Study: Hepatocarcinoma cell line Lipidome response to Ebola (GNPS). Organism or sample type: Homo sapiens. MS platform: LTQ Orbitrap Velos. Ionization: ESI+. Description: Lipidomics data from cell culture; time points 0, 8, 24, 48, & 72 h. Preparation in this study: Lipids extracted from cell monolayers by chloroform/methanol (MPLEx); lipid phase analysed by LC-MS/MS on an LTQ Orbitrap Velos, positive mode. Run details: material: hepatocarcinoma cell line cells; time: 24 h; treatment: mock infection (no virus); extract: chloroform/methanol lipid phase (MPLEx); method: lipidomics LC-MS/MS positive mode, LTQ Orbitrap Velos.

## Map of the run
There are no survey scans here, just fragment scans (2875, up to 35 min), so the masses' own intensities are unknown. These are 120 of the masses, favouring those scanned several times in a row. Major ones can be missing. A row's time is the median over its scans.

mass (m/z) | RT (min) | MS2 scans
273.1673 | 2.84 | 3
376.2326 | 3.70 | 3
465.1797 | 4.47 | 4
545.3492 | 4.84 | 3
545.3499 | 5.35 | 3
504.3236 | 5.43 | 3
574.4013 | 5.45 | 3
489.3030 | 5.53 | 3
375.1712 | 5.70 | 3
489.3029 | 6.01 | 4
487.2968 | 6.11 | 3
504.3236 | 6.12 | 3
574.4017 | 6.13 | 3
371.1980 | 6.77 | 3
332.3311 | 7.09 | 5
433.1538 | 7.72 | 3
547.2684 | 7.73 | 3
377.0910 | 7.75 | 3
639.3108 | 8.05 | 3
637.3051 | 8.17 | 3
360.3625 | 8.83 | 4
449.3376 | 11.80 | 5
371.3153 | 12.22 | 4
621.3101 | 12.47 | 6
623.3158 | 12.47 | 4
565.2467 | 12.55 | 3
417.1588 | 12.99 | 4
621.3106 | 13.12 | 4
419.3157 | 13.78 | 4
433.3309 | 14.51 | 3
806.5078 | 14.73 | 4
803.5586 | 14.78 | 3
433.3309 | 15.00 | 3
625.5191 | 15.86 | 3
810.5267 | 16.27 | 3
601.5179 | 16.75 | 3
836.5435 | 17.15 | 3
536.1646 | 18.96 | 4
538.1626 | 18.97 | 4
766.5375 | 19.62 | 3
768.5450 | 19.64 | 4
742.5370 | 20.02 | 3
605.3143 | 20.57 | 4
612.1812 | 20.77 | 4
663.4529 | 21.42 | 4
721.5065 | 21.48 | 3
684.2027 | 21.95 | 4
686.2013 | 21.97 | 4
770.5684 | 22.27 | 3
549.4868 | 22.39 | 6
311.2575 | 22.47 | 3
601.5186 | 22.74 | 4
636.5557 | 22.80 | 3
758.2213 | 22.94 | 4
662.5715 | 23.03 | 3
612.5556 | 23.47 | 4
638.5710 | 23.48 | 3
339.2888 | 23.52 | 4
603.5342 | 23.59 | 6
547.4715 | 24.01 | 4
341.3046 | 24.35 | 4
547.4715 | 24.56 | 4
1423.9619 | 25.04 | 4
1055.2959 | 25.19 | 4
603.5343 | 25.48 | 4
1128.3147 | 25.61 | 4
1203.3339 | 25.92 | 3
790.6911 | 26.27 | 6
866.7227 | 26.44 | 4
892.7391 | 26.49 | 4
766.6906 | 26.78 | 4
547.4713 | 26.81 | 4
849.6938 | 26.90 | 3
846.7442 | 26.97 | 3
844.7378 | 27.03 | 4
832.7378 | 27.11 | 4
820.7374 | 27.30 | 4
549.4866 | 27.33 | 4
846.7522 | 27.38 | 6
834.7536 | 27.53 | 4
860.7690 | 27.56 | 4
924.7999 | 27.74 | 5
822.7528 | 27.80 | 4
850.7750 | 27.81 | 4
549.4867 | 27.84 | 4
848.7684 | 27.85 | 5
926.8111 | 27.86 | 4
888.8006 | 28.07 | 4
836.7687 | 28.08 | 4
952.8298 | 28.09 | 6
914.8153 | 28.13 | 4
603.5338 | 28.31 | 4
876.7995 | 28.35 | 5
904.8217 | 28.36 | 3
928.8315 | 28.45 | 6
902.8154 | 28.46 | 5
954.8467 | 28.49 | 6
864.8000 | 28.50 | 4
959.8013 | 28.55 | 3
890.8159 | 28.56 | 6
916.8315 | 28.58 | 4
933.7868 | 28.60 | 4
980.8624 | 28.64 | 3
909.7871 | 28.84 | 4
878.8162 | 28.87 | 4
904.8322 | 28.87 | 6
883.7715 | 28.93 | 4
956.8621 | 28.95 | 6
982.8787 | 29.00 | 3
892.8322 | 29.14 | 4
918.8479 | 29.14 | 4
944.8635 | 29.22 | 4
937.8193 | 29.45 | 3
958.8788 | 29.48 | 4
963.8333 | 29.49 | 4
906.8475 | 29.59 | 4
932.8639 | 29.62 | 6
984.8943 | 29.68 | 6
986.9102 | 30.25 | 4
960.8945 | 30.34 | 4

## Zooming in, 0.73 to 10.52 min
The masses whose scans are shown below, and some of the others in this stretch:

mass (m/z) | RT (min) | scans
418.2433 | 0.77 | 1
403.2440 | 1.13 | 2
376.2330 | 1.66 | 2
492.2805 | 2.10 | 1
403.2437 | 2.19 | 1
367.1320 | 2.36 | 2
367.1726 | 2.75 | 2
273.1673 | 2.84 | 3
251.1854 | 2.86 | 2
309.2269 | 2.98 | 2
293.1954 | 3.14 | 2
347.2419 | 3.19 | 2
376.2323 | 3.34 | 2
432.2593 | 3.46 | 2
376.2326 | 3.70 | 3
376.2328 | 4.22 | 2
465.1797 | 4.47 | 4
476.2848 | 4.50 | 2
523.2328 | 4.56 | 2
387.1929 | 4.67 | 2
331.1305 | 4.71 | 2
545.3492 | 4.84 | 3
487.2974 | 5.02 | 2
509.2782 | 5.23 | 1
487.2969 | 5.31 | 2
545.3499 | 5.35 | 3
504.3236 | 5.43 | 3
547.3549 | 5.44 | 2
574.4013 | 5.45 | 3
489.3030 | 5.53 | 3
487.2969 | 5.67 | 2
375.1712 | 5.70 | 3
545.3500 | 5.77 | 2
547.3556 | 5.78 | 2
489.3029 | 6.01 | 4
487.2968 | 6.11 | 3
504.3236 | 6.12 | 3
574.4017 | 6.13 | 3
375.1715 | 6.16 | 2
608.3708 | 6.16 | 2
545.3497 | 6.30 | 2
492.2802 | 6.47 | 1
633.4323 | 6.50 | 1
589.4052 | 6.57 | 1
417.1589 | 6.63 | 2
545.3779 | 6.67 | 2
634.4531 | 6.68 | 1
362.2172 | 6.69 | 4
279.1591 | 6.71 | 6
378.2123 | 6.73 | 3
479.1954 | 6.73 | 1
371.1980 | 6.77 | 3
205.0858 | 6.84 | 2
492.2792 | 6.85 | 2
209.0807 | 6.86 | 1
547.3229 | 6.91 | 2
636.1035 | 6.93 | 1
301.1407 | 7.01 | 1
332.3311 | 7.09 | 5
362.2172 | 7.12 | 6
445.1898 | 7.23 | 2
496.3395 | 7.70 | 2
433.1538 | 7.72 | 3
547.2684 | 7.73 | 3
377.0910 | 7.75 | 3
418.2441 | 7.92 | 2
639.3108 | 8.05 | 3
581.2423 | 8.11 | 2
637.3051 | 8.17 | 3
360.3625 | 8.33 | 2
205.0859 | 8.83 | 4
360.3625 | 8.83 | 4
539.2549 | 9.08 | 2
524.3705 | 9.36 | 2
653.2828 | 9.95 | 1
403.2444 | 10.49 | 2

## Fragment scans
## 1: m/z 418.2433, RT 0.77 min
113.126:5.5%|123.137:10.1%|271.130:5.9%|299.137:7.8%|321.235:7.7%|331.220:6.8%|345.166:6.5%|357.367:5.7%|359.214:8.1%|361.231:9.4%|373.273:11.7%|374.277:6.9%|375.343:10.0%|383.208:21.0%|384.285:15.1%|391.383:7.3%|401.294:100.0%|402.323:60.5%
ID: Neutral losses: H2O + NH3 to 383.208. Formula: undetermined. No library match.

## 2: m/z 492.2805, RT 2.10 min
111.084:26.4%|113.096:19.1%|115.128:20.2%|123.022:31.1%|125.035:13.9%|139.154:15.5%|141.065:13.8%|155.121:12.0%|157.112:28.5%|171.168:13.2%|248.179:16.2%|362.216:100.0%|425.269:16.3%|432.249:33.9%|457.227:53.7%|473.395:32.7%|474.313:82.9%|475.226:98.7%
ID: Best ion formula, uncertain: C23H42NO10+. A better scan would help confirm this. Much of the strong signal is not assigned to this ion.

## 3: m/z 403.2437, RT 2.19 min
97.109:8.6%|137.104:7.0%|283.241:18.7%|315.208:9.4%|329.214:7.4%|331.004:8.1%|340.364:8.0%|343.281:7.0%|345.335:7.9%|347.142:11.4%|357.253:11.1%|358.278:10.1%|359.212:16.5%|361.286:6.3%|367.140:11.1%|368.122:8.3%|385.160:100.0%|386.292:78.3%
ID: Best ion formula, uncertain: C19H35N2O7+. Another ion of the same compound would help confirm this. Much of the strong signal is not assigned to this ion.

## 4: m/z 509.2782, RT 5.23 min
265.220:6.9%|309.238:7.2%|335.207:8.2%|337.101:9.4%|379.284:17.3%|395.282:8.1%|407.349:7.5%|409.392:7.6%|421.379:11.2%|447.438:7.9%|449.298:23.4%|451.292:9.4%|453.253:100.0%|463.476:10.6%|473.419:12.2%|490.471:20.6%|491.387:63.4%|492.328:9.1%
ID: Composition C29H43NaO4P+; not identified further. Another ion of the same compound would help confirm this.

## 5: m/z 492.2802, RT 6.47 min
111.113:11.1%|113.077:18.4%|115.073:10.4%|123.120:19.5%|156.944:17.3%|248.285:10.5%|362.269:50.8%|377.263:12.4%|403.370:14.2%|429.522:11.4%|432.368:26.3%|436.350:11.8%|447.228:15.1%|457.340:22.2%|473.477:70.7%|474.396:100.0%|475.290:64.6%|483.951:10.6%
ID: Composition C23H42NO10+; not identified further. A better scan would help confirm this. Much of the strong signal is not assigned to this ion.

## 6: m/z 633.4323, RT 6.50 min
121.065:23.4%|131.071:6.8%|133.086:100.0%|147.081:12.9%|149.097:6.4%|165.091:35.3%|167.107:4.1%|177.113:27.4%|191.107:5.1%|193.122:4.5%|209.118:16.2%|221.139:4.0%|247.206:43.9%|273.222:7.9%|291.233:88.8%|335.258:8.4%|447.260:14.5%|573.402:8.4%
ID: Best ion formula, uncertain: C32H61N2O10+. Confidence 0.57.
Candidates for C32H57NO10 [M+NH4]+, with the chance of each:
- CCCCCCCCCc1ccc(OCCOCCOCCOCCOCCOCCOCCOCCOC(N)=O)cc1 (in silico) 0.18
- something else 0.82
Peak assignments:
- 121.065: C8H9O+
- 131.071: C6H11O3+
- 133.086: C6H13O3+
- 147.081: C10H11O+
- 149.097: C10H13O+
- 165.091: C10H13O2+
- 167.107: C10H15O2+
- 177.113: C8H17O4+
- 191.107: C12H15O2+
- 193.122: C12H17O2+
- 209.118: C12H17O3+
- 247.206: C17H27O+
- 273.222: C19H29O+
- 291.233: C19H31O2+
- 335.258: C21H35O3+
- 447.260: C22H39O9+
- 573.402: C31H57O9+ loss of CH4N2O

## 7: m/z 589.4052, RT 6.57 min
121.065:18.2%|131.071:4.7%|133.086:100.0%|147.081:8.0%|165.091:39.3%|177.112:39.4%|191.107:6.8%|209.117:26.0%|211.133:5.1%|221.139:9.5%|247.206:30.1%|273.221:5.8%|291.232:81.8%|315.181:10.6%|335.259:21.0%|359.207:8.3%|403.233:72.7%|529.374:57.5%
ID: Likely formula C30H53NO9 ([M+NH4]+, ion C30H57N2O9+). Confidence 0.79.
Candidates for C30H53NO9 [M+NH4]+, with the chance of each:
- CCCCCCCCCc1ccc(OCCOCCOCCOCCOCCOCCOCCOC(N)=O)cc1 (in silico) 0.11
- something else 0.89
Peak assignments:
- 121.065: C8H9O+
- 131.071: C6H11O3+
- 133.086: C6H13O3+
- 147.081: C10H11O+
- 165.091: C10H13O2+
- 177.112: C8H17O4+
- 191.107: C12H15O2+
- 209.117: C12H17O3+
- 211.133: C12H19O3+
- 221.139: C10H21O5+
- 247.206: C17H27O+
- 273.221: C19H29O+
- 291.232: C19H31O2+
- 315.181: C16H27O6+
- 335.259: C21H35O3+
- 359.207: C18H31O7+
- 403.233: C20H35O8+
- 529.374: C29H53O8+ loss of CH4N2O

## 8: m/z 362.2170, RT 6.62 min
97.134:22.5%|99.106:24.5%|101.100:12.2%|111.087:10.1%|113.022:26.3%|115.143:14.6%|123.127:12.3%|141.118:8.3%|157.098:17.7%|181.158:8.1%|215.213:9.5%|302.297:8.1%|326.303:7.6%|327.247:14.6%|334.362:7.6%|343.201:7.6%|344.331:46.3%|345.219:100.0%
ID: Composition C17H32NO7+; not identified further. A better scan would help confirm this. Much of the strong signal is not assigned to this ion.

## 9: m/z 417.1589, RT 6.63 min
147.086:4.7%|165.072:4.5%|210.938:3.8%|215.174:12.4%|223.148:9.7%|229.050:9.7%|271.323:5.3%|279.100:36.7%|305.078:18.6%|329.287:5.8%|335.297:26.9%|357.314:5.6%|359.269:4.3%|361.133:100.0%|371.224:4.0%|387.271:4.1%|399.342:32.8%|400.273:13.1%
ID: Best ion formula, uncertain: C19H31O6P2+. A better scan would help confirm this.

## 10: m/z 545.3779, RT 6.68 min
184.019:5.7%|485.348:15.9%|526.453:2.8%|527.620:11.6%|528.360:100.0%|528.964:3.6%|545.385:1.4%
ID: Best ion formula, uncertain: C28H53N2O8+. A better scan would help confirm this. Much of the strong signal is not assigned to this ion.

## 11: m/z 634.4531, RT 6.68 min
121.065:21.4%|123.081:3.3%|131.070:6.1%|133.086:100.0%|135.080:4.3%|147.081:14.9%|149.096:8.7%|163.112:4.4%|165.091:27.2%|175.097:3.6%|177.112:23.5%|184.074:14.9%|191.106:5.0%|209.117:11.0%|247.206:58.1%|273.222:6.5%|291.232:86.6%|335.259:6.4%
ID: Tentatively Nonoxynol-9, CCCCCCCCCc1ccc(OCCOCCOCCOCCOCCOCCOCCOCCOCCO)cc1 (C33H60O10, [M+NH4]+). Confidence 0.52.
Candidates for C33H60O10 [M+NH4]+, with the chance of each:
- Nonoxynol-9, CCCCCCCCCc1ccc(OCCOCCOCCOCCOCCOCCOCCOCCOCCO)cc1 0.52
- CCC(C)CCC(CC)c1ccc(OCCOCCOCCOCCOCCOCCOCCOCCOCCO)cc1 0.07
- CCC(C)CC(C)(CC)c1ccc(OCCOCCOCCOCCOCCOCCOCCOCCOCCO)cc1 0.06
- CCCCCCC(C)(C)c1ccc(OCCOCCOCCOCCOCCOCCOCCOCCOCCO)cc1 0.05
- something else 0.30
Peak assignments:
- 121.065: C8H9O+
- 131.070: C6H11O3+
- 133.086: C6H13O3+
- 135.080: C9H11O+
- 147.081: C10H11O+
- 149.096: C10H13O+
- 163.112: C11H15O+
- 165.091: C10H13O2+
- 177.112: C8H17O4+
- 191.106: C12H15O2+
- 209.117: C12H17O3+
- 247.206: C17H27O+
- 273.222: C19H29O+
- 291.232: C19H31O2+
- 335.259: C21H35O3+

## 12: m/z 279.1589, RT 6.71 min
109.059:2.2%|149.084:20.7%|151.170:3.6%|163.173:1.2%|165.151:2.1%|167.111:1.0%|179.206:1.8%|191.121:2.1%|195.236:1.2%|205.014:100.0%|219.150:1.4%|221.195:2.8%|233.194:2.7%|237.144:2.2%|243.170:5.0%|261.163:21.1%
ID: Composition C16H23O4+; not identified further. A better scan would help confirm this. Much of the strong signal is not assigned to this ion.

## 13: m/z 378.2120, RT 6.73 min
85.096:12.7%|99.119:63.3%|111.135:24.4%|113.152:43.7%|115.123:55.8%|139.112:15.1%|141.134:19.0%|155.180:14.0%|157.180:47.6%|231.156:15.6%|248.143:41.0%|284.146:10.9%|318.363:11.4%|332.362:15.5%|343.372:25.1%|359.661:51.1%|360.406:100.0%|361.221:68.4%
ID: Best ion formula, uncertain: C17H32NO8+. A better scan would help confirm this. Much of the strong signal is not assigned to this ion.

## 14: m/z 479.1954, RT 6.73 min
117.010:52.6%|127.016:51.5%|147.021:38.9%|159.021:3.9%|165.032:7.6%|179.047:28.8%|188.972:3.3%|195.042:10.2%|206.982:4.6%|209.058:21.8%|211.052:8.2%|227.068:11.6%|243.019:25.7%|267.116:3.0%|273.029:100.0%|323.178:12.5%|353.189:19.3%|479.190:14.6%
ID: Likely formula C21H36O8P2 ([M+H]+, ion C21H37O8P2+). Confidence 0.81.
Candidates for C21H36O8P2 [M+H]+, with the chance of each:
- COP(=O)(OC)OCC1(CO)COP(Oc2ccc(C(C)(C)C)cc2C(C)(C)C)OC1 (in silico) 0.13
- something else 0.87
Peak assignments:
- 127.016: C2H8O4P+
- 147.021: C5H8O3P+
- 165.032: C5H10O4P+
- 179.047: C6H12O4P+
- 195.042: C6H12O5P+
- 206.982: C2H9O7P2+
- 209.058: C7H14O5P+
- 211.052: C10H12O3P+
- 243.019: C6H13O6P2+
- 273.029: C7H15O7P2+
- 323.178: C18H28O3P+
- 353.189: C19H30O4P+

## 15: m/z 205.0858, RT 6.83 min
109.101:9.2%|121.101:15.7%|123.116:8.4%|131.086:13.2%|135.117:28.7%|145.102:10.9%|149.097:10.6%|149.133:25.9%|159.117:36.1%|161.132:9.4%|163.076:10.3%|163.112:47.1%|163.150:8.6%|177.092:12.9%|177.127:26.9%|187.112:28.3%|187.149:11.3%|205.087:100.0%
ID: Best ion formula, uncertain: C12H13O3+. A better scan would help confirm this.

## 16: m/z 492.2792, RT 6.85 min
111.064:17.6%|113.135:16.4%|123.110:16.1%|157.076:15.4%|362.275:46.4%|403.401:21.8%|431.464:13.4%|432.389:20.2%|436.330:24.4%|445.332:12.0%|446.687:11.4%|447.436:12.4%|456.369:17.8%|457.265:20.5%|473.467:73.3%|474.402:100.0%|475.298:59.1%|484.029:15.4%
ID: Composition C23H42NO10+; not identified further. A better scan would help confirm this. Much of the strong signal is not assigned to this ion.

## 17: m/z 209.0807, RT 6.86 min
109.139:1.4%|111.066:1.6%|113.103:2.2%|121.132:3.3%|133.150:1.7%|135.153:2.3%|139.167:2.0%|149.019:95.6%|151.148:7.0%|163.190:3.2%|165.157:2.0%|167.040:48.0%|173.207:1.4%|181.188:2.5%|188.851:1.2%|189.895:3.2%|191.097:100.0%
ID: Best ion formula, uncertain: C11H13O4+. Much of the strong signal is not assigned to this ion.

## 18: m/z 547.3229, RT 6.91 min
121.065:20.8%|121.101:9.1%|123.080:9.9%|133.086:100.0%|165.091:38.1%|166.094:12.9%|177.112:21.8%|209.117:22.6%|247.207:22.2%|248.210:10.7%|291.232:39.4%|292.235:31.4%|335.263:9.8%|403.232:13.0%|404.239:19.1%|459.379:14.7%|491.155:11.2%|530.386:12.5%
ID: By mass alone: 165.091 C10H13O2+, 133.086 C6H13O3+, 121.101 C9H13+, 121.065 C8H9O+. Formula candidates: C27H51N2O5S2+ 0.11. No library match.

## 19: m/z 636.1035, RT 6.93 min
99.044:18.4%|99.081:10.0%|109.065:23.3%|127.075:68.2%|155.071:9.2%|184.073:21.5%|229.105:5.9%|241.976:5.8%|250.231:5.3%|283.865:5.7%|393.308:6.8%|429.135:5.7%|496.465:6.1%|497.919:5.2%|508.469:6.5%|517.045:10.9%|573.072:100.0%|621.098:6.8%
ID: By mass alone: 155.071 C8H11O3+, 127.075 C7H11O2+, 109.065 C7H9O+, 99.081 C6H11O+, 99.044 C5H7O2+. Formula: undetermined. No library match.

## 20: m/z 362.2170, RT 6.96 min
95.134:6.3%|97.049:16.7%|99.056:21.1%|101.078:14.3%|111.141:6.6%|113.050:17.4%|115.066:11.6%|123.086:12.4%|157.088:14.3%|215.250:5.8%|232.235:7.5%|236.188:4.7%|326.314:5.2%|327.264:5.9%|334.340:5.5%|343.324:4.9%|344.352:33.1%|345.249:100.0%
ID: Composition C17H32NO7+; not identified further. A better scan would help confirm this. Much of the strong signal is not assigned to this ion.

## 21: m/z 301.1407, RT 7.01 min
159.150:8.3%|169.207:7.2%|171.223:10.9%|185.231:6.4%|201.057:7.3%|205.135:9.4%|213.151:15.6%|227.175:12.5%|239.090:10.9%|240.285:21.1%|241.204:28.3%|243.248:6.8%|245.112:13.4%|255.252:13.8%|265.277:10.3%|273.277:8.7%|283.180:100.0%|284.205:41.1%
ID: Best ion formula, uncertain: C16H22NaO4+. Another ion of the same compound would help confirm this. Much of the strong signal is not assigned to this ion.

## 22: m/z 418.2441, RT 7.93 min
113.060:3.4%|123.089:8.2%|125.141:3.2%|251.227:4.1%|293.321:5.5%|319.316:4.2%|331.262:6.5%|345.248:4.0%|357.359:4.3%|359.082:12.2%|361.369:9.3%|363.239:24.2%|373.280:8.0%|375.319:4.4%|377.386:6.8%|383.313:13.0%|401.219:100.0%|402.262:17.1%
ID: Best ion formula, uncertain: C21H32N5O4+. Confidence 0.63.
Peak assignments:
- 363.239: C19H31N4O3+ loss of C2HNO
- 401.219: C21H29N4O4+ loss of NH3

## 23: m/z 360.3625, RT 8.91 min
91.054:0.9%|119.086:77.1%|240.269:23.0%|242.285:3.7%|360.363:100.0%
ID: Tentatively (4-ethylphenyl)methyl-dimethyl-tetradecylazanium, CCCCCCCCCCCCCC[N+](C)(C)Cc1ccc(CC)cc1 or a related isomer (C25H46N, [M]+). Confidence 0.62. Likely class: Benzene and substituted derivatives.
Peak assignments:
- 119.086: C9H11+
- 240.269: C16H34N+
- 242.285: C16H36N+
- 360.363: C25H46N+ (precursor)

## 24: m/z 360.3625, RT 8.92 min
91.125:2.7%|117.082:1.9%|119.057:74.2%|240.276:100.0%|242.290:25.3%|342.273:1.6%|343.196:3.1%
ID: Best ion formula, uncertain: C25H46N+. Much of the strong signal is not assigned to this ion.

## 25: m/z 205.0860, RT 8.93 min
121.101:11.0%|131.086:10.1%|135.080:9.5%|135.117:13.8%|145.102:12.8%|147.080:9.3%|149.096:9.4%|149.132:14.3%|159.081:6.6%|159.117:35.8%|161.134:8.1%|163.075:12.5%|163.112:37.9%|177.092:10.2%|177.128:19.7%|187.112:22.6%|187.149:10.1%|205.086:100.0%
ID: Best ion formula, uncertain: C12H13O3+. A better scan would help confirm this.

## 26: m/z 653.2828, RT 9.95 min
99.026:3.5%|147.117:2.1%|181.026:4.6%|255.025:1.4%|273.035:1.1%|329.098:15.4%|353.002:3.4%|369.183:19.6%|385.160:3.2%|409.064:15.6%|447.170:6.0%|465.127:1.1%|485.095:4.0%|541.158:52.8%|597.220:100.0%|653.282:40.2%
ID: Level 4: C36H39F3N2O6 | [M+H]+.
Peak assignments:
- 447.170: C27H22F3N2O+
- 541.158: C28H24F3N2O6+
- 597.220: C32H32F3N2O6+ loss of C4H8
- 653.282: C36H40F3N2O6+ (precursor)

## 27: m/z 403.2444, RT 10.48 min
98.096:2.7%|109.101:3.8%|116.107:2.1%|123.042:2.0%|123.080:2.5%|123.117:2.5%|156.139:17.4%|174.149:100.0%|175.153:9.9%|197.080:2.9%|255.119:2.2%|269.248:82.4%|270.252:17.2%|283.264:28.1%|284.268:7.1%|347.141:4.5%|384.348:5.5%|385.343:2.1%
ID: By mass alone: 174.149 C9H20NO2+, 156.139 C9H18NO+. Formula: undetermined. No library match.

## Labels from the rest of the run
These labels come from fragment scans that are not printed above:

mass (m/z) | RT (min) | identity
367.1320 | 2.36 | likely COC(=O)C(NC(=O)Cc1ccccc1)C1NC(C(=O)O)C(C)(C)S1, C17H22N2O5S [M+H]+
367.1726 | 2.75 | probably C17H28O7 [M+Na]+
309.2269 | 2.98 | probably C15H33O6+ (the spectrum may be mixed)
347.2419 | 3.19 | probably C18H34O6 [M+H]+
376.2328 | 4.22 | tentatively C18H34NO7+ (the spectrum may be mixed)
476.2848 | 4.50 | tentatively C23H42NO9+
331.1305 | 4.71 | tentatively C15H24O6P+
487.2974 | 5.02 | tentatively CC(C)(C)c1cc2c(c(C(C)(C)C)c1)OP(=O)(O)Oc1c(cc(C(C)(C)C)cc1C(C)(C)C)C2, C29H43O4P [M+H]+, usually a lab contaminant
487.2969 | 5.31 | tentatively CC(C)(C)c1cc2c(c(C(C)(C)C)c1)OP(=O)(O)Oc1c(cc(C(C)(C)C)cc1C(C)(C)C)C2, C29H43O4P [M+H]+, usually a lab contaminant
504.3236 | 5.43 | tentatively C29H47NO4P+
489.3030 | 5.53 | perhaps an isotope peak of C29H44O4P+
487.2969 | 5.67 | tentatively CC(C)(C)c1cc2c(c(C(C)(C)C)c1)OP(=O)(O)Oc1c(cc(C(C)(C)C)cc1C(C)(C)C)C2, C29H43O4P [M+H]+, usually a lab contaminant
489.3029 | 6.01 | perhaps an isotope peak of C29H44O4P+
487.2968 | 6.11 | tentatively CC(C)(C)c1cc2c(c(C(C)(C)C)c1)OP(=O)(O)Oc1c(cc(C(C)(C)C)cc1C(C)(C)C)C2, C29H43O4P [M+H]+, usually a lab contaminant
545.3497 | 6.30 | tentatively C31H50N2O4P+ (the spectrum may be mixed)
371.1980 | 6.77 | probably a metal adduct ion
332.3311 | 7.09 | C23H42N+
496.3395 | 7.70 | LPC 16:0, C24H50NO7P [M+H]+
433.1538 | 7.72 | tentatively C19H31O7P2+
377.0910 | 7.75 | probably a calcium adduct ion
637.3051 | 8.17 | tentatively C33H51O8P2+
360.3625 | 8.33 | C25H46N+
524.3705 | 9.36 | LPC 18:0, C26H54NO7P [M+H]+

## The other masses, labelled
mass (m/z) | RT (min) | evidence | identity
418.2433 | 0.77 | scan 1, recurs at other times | no label (perhaps background, or a peak's tail)
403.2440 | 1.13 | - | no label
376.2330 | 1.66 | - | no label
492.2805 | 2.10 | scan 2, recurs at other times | tentatively C23H42NO10+ (the spectrum may be mixed) (perhaps background, or a peak's tail)
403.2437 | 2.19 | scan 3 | tentatively C19H35N2O7+ (the spectrum may be mixed)
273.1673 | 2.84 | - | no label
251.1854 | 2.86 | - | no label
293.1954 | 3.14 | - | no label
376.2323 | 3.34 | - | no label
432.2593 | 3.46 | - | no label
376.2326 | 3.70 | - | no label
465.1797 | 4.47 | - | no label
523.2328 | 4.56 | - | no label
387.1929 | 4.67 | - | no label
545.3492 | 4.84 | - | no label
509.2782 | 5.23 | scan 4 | probably C29H43NaO4P+
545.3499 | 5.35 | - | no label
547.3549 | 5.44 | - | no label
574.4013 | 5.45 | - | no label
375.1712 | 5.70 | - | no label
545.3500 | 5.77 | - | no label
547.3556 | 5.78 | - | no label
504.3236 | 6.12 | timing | probably [M+NH4]+ of the molecule that gives 487.2968 (C29H43O4P), usually a lab contaminant
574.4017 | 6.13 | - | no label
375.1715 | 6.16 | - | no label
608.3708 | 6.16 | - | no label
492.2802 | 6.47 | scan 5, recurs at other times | probably C23H42NO10+ (the spectrum may be mixed) (perhaps background, or a peak's tail)
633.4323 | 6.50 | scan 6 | tentatively C32H61N2O10+
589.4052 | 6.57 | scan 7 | probably C30H53NO9 [M+NH4]+
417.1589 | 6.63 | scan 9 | tentatively C19H31O6P2+
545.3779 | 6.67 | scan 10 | tentatively C28H53N2O8+ (the spectrum may be mixed)
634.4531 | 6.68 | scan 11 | tentatively Nonoxynol-9, C33H60O10 [M+NH4]+, usually a lab contaminant
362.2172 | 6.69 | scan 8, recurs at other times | probably C17H32NO7+ (the spectrum may be mixed) (perhaps background, or a peak's tail)
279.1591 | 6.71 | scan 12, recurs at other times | probably C16H23O4+ (the spectrum may be mixed) (perhaps background, or a peak's tail)
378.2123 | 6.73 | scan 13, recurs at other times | tentatively C17H32NO8+ (the spectrum may be mixed) (perhaps background, or a peak's tail)
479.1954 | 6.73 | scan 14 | probably C21H36O8P2 [M+H]+
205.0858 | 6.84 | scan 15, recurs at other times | tentatively C12H13O3+ (perhaps background, or a peak's tail)
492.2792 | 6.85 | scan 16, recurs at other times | probably C23H42NO10+ (the spectrum may be mixed) (perhaps background, or a peak's tail)
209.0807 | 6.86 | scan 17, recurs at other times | tentatively C11H13O4+ (the spectrum may be mixed) (perhaps background, or a peak's tail)
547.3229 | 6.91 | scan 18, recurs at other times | no label (perhaps background, or a peak's tail)
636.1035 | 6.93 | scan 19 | no label
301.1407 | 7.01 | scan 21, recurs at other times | tentatively C16H22NaO4+ (the spectrum may be mixed) (perhaps background, or a peak's tail)
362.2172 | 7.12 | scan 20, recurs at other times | probably C17H32NO7+ (the spectrum may be mixed) (perhaps background, or a peak's tail)
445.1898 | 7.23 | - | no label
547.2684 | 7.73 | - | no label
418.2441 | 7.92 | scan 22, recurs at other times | tentatively C21H32N5O4+ (perhaps background, or a peak's tail)
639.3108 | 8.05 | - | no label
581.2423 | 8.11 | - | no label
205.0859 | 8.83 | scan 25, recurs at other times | tentatively C12H13O3+ (perhaps background, or a peak's tail)
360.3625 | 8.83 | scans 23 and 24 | tentatively (4-ethylphenyl)methyl-dimethyl-tetradecylazanium or an isomer, C25H46N [M]+, usually a lab contaminant
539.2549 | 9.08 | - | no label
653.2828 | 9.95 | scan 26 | probably C36H39F3N2O6 [M+H]+
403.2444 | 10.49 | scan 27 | no label

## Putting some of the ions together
- At 6.11 min, 2 masses probably come from one molecule, tentatively CC(C)(C)c1cc2c(c(C(C)(C)C)c1)OP(=O)(O)Oc1c(cc(C(C)(C)C)cc1C(C)(C)C)C2 (C29H43O4P), usually a lab contaminant: 487.2968 [M+H]+ and 504.3236 [M+NH4]+.